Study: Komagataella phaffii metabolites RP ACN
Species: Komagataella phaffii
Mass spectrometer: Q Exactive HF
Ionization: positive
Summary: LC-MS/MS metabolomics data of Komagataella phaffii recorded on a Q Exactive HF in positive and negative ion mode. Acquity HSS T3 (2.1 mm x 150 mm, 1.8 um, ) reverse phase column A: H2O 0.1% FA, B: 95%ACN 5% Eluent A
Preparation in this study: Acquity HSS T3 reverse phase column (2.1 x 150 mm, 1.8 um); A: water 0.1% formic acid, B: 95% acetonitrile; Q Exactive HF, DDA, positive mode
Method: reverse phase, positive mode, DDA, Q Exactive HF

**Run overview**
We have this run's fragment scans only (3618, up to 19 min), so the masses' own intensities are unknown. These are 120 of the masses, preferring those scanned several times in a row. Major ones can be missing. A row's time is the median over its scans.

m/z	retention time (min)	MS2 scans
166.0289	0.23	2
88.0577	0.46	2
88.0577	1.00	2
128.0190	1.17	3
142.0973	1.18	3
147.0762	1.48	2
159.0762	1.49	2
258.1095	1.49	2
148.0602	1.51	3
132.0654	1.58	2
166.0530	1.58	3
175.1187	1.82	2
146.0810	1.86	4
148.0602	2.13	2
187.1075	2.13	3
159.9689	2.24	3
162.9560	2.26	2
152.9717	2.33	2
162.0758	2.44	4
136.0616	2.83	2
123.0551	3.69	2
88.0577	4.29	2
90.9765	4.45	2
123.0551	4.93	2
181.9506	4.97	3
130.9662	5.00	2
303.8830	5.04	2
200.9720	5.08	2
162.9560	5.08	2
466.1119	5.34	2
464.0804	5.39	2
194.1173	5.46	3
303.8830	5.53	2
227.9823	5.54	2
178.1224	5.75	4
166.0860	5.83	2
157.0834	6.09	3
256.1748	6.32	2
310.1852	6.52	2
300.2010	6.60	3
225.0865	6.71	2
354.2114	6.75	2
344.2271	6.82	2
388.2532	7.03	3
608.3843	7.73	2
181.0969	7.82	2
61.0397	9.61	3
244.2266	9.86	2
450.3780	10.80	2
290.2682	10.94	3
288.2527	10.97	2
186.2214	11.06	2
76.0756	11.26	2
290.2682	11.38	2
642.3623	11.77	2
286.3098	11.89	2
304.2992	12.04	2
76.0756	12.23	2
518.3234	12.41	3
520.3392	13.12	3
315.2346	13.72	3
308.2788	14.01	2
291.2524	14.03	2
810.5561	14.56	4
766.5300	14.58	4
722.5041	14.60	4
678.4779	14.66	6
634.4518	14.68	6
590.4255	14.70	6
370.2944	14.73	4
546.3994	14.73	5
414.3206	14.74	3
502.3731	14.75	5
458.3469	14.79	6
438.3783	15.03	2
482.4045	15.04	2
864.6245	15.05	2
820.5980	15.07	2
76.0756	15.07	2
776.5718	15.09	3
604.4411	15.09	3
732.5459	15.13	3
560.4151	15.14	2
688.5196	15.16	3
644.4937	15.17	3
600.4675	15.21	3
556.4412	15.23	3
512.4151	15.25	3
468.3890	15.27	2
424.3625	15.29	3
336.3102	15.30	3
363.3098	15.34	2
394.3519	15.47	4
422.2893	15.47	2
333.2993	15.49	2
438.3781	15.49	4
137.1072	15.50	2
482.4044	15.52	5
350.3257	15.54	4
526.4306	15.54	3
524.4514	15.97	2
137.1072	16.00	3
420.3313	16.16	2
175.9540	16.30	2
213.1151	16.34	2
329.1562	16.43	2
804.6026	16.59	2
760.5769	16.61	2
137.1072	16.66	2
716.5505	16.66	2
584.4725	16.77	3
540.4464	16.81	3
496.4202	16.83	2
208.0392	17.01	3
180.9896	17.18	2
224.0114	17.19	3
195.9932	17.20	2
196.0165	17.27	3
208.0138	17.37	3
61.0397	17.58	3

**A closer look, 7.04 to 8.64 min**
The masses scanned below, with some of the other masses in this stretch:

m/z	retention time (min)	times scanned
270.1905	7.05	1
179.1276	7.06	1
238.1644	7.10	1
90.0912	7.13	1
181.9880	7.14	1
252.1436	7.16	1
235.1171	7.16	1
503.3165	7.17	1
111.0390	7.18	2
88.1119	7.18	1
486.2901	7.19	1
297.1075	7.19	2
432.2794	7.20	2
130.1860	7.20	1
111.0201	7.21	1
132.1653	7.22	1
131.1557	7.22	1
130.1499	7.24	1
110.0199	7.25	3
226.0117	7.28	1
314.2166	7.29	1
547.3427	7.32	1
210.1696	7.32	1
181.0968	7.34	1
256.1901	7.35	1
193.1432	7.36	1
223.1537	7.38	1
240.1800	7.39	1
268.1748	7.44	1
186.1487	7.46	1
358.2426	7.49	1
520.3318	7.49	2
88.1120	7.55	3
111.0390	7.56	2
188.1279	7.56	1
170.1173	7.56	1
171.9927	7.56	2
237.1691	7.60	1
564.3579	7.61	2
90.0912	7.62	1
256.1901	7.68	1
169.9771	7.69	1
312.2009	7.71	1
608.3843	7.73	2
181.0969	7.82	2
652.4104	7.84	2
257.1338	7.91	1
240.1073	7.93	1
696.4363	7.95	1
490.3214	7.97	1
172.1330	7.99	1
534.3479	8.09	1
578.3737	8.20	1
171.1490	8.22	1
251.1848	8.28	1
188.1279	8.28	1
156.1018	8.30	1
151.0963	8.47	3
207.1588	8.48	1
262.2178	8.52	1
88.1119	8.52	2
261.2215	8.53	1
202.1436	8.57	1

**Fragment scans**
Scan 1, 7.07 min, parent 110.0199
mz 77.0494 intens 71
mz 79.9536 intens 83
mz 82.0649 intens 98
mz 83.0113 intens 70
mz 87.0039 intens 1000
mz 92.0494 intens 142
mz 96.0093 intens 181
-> Unassigned.

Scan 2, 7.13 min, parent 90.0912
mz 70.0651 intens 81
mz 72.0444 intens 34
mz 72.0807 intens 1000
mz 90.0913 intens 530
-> Tentatively Dimethylethanolamine, CN(C)CCO or a related isomer (C4H11NO, [M+H]+).
Chance of each structure for C4H11NO [M+H]+: Dimethylethanolamine, CN(C)CCO (0.47) | not listed (0.53)
Annotated peaks: 72.0807: C4H10N+ loss of H2O | 90.0913: C4H12NO+ precursor

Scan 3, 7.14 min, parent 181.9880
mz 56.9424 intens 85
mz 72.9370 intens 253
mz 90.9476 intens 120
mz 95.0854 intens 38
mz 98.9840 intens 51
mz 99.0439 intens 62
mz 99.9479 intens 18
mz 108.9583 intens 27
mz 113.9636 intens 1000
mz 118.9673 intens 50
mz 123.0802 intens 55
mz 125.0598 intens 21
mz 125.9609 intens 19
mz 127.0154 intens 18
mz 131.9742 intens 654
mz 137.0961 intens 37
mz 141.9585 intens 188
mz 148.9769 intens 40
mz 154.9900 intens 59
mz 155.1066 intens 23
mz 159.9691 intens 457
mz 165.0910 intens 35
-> Likely inorganic or metal-containing ion.

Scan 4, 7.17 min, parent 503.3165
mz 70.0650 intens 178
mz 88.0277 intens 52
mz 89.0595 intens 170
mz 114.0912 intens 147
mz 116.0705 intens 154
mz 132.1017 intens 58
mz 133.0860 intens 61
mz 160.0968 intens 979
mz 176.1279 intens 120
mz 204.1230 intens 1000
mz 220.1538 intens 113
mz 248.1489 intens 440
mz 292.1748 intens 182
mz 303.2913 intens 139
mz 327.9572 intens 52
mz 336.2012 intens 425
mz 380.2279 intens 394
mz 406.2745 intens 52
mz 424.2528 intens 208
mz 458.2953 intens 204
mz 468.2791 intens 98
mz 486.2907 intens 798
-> Ion C21H47N2O11+, likely [M+NH4]+ of C21H43NO11; structure open.
Annotated peaks: 70.0650: C4H8N+ | 89.0595: C4H9O2+ | 114.0912: C6H12NO+ | 116.0705: C5H10NO2+ | 132.1017: C6H14NO2+ | 133.0860: C6H13O3+ | 160.0968: C7H14NO3+ | 176.1279: C8H18NO3+ | 204.1230: C9H18NO4+ | 220.1538: C10H22NO4+ | 248.1489: C11H22NO5+ | 424.2528: C19H38NO9+ | 458.2953: C20H44NO10+ loss of CH3NO | 468.2791: C21H42NO10+ loss of H2O + NH3 | 486.2907: C21H44NO11+ loss of NH3

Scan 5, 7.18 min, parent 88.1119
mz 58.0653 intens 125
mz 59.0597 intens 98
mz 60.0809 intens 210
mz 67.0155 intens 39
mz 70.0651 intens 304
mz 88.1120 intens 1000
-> Ion C5H14N+, likely [M+H]+ of C5H13N; structure open.

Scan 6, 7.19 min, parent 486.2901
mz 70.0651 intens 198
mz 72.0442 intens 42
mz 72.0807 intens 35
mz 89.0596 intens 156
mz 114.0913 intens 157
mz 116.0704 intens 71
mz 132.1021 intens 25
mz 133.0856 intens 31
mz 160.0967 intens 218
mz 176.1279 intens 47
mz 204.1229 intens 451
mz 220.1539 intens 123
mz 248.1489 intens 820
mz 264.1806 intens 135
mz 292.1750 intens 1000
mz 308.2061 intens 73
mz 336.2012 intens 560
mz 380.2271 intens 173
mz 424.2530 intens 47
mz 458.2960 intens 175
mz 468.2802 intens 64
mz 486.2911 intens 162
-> Comes out with scan 4, and together they fit one molecule, C21H43NO11, as [M+NH4]+ there and [M+H]+ here. The ion is then C21H44NO11+.
Chance of each structure for C21H43NO11 [M+H]+: O=CN(CCOCCOCCOCCOCCO)CCOCCOCCOCCOCCO (in silico) (0.10) | O=CN(CCOCCOCCOCCO)CCOCCOCCOCCOCCOCCO (in silico) (0.03) | not listed (0.87)
Annotated peaks: 70.0651: C4H8N+ | 72.0442: C3H6NO+ | 89.0596: C4H9O2+ | 114.0913: C6H12NO+ | 116.0704: C5H10NO2+ | 160.0967: C7H14NO3+ | 176.1279: C8H18NO3+ | 204.1229: C9H18NO4+ | 220.1539: C10H22NO4+ | 248.1489: C11H22NO5+ | 264.1806: C12H26NO5+ | 292.1750: C13H26NO6+ | 308.2061: C14H30NO6+ | 336.2012: C15H30NO7+ | 380.2271: C17H34NO8+ | 424.2530: C19H38NO9+ loss of C2H6O2 | 458.2960: C20H44NO10+ loss of CO | 468.2802: C21H42NO10+ loss of H2O | 486.2911: C21H44NO11+ precursor

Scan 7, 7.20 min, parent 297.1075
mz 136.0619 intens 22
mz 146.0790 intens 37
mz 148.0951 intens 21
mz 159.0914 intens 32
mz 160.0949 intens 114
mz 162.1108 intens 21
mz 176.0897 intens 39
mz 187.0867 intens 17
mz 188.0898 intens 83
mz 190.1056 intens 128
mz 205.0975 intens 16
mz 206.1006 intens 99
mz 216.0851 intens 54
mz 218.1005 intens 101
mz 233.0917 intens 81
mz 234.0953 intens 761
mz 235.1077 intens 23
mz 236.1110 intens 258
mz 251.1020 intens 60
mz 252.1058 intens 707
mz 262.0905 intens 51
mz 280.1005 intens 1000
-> Composition C13H17N2O6+; not identified further. A better scan would help confirm this. Much of the strong signal is not assigned to this ion.

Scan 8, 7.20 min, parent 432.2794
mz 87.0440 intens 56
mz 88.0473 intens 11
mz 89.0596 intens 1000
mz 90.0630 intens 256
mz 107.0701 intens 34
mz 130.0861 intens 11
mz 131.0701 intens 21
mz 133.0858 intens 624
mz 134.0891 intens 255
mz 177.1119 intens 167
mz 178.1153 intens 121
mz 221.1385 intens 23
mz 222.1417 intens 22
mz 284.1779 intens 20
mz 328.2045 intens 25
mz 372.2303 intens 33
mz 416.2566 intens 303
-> Likely Nonaethylene glycol, OCCOCCOCCOCCOCCOCCOCCOCCOCCO (C18H38O10, [M+NH4]+). Class: Organooxygen compounds.
Chance of each structure for C18H38O10 [M+NH4]+: Nonaethylene glycol, OCCOCCOCCOCCOCCOCCOCCOCCOCCO (0.87) | not listed (0.13)
Annotated peaks: 87.0440: C4H7O2+ | 89.0596: C4H9O2+ | 133.0858: C6H13O3+ | 177.1119: C8H17O4+

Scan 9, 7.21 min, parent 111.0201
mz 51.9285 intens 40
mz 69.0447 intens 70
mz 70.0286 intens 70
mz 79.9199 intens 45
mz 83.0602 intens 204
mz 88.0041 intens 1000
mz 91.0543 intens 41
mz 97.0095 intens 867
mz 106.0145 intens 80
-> Best ion formula, uncertain: C4H8KO+. Another ion of the same compound would help confirm this. Much of the strong signal is not assigned to this ion.

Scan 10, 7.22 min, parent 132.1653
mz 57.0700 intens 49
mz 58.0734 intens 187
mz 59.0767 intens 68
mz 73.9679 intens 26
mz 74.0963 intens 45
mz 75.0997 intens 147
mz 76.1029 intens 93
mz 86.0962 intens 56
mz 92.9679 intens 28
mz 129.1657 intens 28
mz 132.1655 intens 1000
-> Best ion formula, uncertain: C8H20N+. What was isolated is the M+2 isotope of that ion.

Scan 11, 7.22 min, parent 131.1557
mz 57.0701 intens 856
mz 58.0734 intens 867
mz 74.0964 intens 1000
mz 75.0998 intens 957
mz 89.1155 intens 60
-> Small ions: 74.0964 C4H12N+, 57.0701 C4H9+.

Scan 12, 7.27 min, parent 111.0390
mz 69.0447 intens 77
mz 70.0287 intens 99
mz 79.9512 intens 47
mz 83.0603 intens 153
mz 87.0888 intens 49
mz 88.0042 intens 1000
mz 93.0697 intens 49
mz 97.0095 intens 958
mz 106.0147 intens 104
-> No annotation.

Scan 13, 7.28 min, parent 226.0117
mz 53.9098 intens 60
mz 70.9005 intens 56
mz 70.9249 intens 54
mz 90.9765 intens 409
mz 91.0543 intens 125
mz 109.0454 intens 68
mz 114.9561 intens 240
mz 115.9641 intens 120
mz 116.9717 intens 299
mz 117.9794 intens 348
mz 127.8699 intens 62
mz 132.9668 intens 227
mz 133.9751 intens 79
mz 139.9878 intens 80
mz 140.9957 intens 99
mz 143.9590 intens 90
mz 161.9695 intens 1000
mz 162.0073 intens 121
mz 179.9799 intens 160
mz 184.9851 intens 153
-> Likely inorganic or metal-containing ion.

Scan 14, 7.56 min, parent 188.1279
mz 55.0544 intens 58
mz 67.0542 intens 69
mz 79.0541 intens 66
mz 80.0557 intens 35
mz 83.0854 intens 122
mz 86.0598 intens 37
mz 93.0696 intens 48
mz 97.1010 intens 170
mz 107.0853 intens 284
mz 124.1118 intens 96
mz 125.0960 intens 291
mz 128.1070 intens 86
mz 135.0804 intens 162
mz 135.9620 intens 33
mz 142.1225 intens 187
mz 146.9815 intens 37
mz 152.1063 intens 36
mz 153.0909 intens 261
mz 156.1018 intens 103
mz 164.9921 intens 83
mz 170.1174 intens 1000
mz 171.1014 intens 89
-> Tentatively 9-amino-9-oxononanoic acid, NC(=O)CCCCCCCC(=O)O (C9H17NO3, [M+H]+). Class: Fatty Acyls.
Chance of each structure for C9H17NO3 [M+H]+: 9-amino-9-oxononanoic acid, NC(=O)CCCCCCCC(=O)O (0.51) | 8-amino-7-oxononanoic acid, CC(N)C(=O)CCCCCC(=O)O (0.07) | 8-amino-2-methyl-8-oxooctanoic acid, CC(CCCCCC(N)=O)C(=O)O (0.05) | not listed (0.37)
Annotated peaks: 55.0544: C4H7+ | 67.0542: C5H7+ | 79.0541: C6H7+ | 83.0854: C6H11+ | 93.0696: C7H9+ | 97.1010: C7H13+ loss of C2H5NO3 | 107.0853: C8H11+ | 124.1118: C8H14N+ loss of CH2O2 + H2O | 125.0960: C8H13O+ loss of CH5NO2 | 128.1070: C7H14NO+ loss of C2H4O2 | 135.0804: C9H11O+ loss of 2 H2O + NH3 | 142.1225: C8H16NO+ loss of CH2O2 | 153.0909: C9H13O2+ loss of H2O + NH3 | 156.1018: C8H14NO2+ loss of CH4O | 170.1174: C9H16NO2+ loss of H2O | 171.1014: C9H15O3+ loss of NH3

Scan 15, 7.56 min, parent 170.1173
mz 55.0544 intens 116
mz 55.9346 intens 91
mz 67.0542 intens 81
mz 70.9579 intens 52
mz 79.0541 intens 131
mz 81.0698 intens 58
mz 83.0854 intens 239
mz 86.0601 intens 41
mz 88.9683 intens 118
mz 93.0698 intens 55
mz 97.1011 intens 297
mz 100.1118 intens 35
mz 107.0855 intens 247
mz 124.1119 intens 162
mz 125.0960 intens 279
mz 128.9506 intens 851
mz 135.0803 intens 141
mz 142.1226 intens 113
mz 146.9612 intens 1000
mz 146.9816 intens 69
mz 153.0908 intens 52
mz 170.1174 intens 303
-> Elutes with scan 14, and together they fit one molecule, C9H17NO3, as [M+H]+ there and [M+H-H2O]+ here. The ion is then C9H16NO2+.

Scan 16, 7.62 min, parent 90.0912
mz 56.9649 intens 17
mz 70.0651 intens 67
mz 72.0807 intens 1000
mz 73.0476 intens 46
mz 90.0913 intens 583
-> Tentatively Dimethylethanolamine, CN(C)CCO (C4H11NO, [M+H]+). Class: Organonitrogen compounds.
Chance of each structure for C4H11NO [M+H]+: Dimethylethanolamine, CN(C)CCO (0.64) | not listed (0.36)
Annotated peaks: 72.0807: C4H10N+ loss of H2O | 90.0913: C4H12NO+ precursor

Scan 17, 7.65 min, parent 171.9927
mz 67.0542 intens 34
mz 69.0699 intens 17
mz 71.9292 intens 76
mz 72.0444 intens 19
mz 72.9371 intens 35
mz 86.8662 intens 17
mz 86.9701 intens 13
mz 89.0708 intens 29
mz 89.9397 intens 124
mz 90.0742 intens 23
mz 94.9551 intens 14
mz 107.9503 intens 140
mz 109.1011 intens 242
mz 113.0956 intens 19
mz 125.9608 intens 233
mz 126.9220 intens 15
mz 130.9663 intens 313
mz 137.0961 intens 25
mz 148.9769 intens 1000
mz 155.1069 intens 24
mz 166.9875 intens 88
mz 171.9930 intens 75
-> Likely inorganic or metal-containing ion.

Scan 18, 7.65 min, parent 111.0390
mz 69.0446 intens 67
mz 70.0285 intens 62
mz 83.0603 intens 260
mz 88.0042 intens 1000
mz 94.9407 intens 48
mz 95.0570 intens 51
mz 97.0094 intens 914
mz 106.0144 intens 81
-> Unknown.

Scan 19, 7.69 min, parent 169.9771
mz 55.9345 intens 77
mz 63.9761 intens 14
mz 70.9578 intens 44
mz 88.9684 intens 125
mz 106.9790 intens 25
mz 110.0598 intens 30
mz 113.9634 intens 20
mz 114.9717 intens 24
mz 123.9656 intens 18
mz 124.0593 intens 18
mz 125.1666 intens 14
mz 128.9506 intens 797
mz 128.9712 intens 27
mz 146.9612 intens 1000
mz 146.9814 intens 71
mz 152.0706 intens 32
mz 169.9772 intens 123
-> Likely inorganic or metal-containing ion.

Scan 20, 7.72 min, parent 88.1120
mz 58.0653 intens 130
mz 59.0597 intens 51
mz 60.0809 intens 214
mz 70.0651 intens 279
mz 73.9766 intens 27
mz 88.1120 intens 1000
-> Ion C5H14N+, likely [M+H]+ of C5H13N; structure open. Class: Organonitrogen compounds.
Chance of each structure for C5H13N [M+H]+: N-ethylpropan-1-amine, CCCNCC (0.06) | N-ethylpropan-2-amine, CCNC(C)C (0.06) | Isoamylamine, CC(C)CCN (0.06) | Pentylamine, CCCCCN (0.05) | N,N-dimethylpropan-1-amine, CCCN(C)C (0.04) | not listed (0.73)
Annotated peaks: 58.0653: C3H8N+ loss of C2H6 | 60.0809: C3H10N+ loss of C2H4 | 88.1120: C5H14N+ precursor

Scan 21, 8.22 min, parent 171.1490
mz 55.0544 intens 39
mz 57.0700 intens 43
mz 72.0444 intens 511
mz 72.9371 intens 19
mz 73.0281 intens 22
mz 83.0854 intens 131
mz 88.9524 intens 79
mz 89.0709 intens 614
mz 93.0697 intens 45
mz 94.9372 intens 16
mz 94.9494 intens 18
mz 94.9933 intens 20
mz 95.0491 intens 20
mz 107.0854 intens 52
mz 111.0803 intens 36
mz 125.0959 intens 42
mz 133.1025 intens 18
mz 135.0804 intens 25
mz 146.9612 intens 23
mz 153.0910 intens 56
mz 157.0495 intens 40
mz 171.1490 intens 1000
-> Tentatively 3-Cyclohexyl-1,1-dimethylurea, CN(C)C(=O)NC1CCCCC1 (C9H18N2O, [M+H]+).
Chance of each structure for C9H18N2O [M+H]+: 3-Cyclohexyl-1,1-dimethylurea, CN(C)C(=O)NC1CCCCC1 (0.54) | not listed (0.46)
Annotated peaks: 55.0544: C4H7+ | 57.0700: C4H9+ | 72.0444: C3H6NO+ loss of C6H13N | 83.0854: C6H11+ loss of C3H8N2O | 89.0709: C3H9N2O+ loss of C6H10 | 93.0697: C7H9+ | 107.0854: C8H11+ | 111.0803: C7H11O+ loss of C2H8N2 | 125.0959: C8H13O+ loss of CH6N2 | 171.1490: C9H19N2O+ precursor

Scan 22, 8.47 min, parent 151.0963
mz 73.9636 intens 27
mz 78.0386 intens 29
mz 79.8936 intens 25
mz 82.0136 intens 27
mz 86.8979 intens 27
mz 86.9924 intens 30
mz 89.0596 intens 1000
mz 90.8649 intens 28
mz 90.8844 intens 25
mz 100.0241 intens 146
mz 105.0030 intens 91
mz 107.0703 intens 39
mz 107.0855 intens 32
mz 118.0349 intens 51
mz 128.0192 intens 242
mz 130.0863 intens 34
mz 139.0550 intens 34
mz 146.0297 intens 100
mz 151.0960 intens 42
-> Tentatively Triethylene glycol, OCCOCCOCCO or a related isomer (C6H14O4, [M+H]+). Class: Organooxygen compounds.
Chance of each structure for C6H14O4 [M+H]+: Triethylene glycol, OCCOCCOCCO (0.46) | not listed (0.54)
Annotated peaks: 89.0596: C4H9O2+ loss of C2H6O2 | 151.0960: C6H15O4+ precursor

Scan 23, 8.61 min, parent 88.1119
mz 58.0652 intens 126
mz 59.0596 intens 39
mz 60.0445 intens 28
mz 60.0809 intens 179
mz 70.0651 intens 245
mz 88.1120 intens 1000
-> Ion C5H14N+, likely [M+H]+ of C5H13N; structure open.

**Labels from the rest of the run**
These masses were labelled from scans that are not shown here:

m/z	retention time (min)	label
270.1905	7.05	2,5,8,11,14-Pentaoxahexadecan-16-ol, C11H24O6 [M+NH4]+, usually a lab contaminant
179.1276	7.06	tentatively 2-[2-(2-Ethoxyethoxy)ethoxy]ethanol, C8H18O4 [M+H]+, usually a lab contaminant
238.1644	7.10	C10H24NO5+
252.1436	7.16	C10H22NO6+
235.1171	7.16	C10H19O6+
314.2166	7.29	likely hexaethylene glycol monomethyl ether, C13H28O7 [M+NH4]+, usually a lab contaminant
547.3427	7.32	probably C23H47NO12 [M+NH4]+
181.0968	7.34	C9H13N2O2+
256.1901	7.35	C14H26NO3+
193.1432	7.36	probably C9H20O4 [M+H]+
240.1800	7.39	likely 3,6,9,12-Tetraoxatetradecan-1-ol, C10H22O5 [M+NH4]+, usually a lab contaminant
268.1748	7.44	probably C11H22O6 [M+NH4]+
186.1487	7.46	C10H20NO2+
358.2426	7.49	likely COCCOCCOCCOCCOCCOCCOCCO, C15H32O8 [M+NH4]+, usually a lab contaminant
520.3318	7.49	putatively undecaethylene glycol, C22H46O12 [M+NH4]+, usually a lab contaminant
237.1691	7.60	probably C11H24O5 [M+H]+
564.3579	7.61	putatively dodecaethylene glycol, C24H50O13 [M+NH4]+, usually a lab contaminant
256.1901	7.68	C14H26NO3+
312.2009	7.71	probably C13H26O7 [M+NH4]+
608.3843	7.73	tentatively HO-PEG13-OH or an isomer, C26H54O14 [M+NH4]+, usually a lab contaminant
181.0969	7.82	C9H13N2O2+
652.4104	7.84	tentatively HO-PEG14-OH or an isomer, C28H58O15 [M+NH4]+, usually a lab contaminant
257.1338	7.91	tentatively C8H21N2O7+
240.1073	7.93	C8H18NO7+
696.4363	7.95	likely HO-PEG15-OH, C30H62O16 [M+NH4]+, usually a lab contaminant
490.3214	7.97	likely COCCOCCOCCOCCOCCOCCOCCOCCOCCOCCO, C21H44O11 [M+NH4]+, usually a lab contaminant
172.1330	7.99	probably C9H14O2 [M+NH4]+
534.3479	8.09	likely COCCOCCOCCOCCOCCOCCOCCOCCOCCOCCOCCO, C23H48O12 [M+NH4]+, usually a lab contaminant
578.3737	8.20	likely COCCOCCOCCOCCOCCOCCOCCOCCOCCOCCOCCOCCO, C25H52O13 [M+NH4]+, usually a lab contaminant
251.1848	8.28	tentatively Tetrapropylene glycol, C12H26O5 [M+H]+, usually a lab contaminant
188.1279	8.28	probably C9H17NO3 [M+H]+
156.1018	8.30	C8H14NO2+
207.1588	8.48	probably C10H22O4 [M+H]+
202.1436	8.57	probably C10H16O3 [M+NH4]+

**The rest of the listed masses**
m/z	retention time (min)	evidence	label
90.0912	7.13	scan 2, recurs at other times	tentatively Dimethylethanolamine or an isomer, C4H11NO [M+H]+ (perhaps background, or a peak's tail)
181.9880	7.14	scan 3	probably an inorganic or metal-containing ion
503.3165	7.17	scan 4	probably C21H43NO11 [M+NH4]+
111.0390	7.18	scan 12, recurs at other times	no label (perhaps background, or a peak's tail)
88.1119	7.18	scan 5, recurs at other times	probably C5H13N [M+H]+ (perhaps background, or a peak's tail)
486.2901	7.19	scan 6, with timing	probably [M+H]+ of the molecule that gives 503.3165 (C21H43NO11)
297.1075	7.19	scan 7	probably C13H17N2O6+ (the spectrum may be mixed)
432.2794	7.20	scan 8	likely Nonaethylene glycol, C18H38O10 [M+NH4]+, usually a lab contaminant
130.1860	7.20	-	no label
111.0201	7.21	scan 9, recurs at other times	tentatively C4H8KO+ (the spectrum may be mixed) (perhaps background, or a peak's tail)
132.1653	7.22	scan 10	perhaps an isotope peak of C8H20N+
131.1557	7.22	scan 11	no label
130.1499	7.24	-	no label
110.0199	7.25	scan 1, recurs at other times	no label (perhaps background, or a peak's tail)
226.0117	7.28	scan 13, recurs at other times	probably an inorganic or metal-containing ion (perhaps background, or a peak's tail)
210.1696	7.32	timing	probably [M+NH4]+ of the molecule that gives 193.1432 (C9H20O4)
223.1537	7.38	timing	probably [M+H]+ of the molecule that gives 240.1800 (likely 3,6,9,12-Tetraoxatetradecan-1-ol), usually a lab contaminant
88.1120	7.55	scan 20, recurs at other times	probably C5H13N [M+H]+ (perhaps background, or a peak's tail)
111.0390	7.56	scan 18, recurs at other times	no label (perhaps background, or a peak's tail)
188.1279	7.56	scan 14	tentatively 9-amino-9-oxononanoic acid, C9H17NO3 [M+H]+
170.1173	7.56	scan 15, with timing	probably [M+H-H2O]+ of the molecule that gives 188.1279 (tentatively 9-amino-9-oxononanoic acid)
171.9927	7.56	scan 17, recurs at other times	probably an inorganic or metal-containing ion (perhaps background, or a peak's tail)
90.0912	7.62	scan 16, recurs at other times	tentatively Dimethylethanolamine, C4H11NO [M+H]+ (perhaps background, or a peak's tail)
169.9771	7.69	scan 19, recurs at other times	probably an inorganic or metal-containing ion (perhaps background, or a peak's tail)
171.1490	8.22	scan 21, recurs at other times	tentatively 3-Cyclohexyl-1,1-dimethylurea, C9H18N2O [M+H]+ (perhaps background, or a peak's tail)
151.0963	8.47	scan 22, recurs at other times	tentatively Triethylene glycol or an isomer, C6H14O4 [M+H]+, usually a lab contaminant (perhaps background, or a peak's tail)
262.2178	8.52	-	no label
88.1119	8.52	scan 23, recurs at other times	probably C5H13N [M+H]+ (perhaps background, or a peak's tail)
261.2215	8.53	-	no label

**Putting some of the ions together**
- At 7.17 min, 2 masses probably come from one molecule, C21H43NO11: 503.3165 [M+NH4]+ and 486.2901 [M+H]+.
- At 7.36 min, 2 masses probably come from one molecule, C9H20O4: 193.1432 [M+H]+ and 210.1696 [M+NH4]+.
- At 7.39 min, 2 masses probably come from one molecule, likely 3,6,9,12-Tetraoxatetradecan-1-ol (C10H22O5), usually a lab contaminant: 240.1800 [M+NH4]+ and 223.1537 [M+H]+.
- At 7.56 min, 2 masses probably come from one molecule, tentatively 9-amino-9-oxononanoic acid (C9H17NO3): 188.1279 [M+H]+ and 170.1173 [M+H-H2O]+.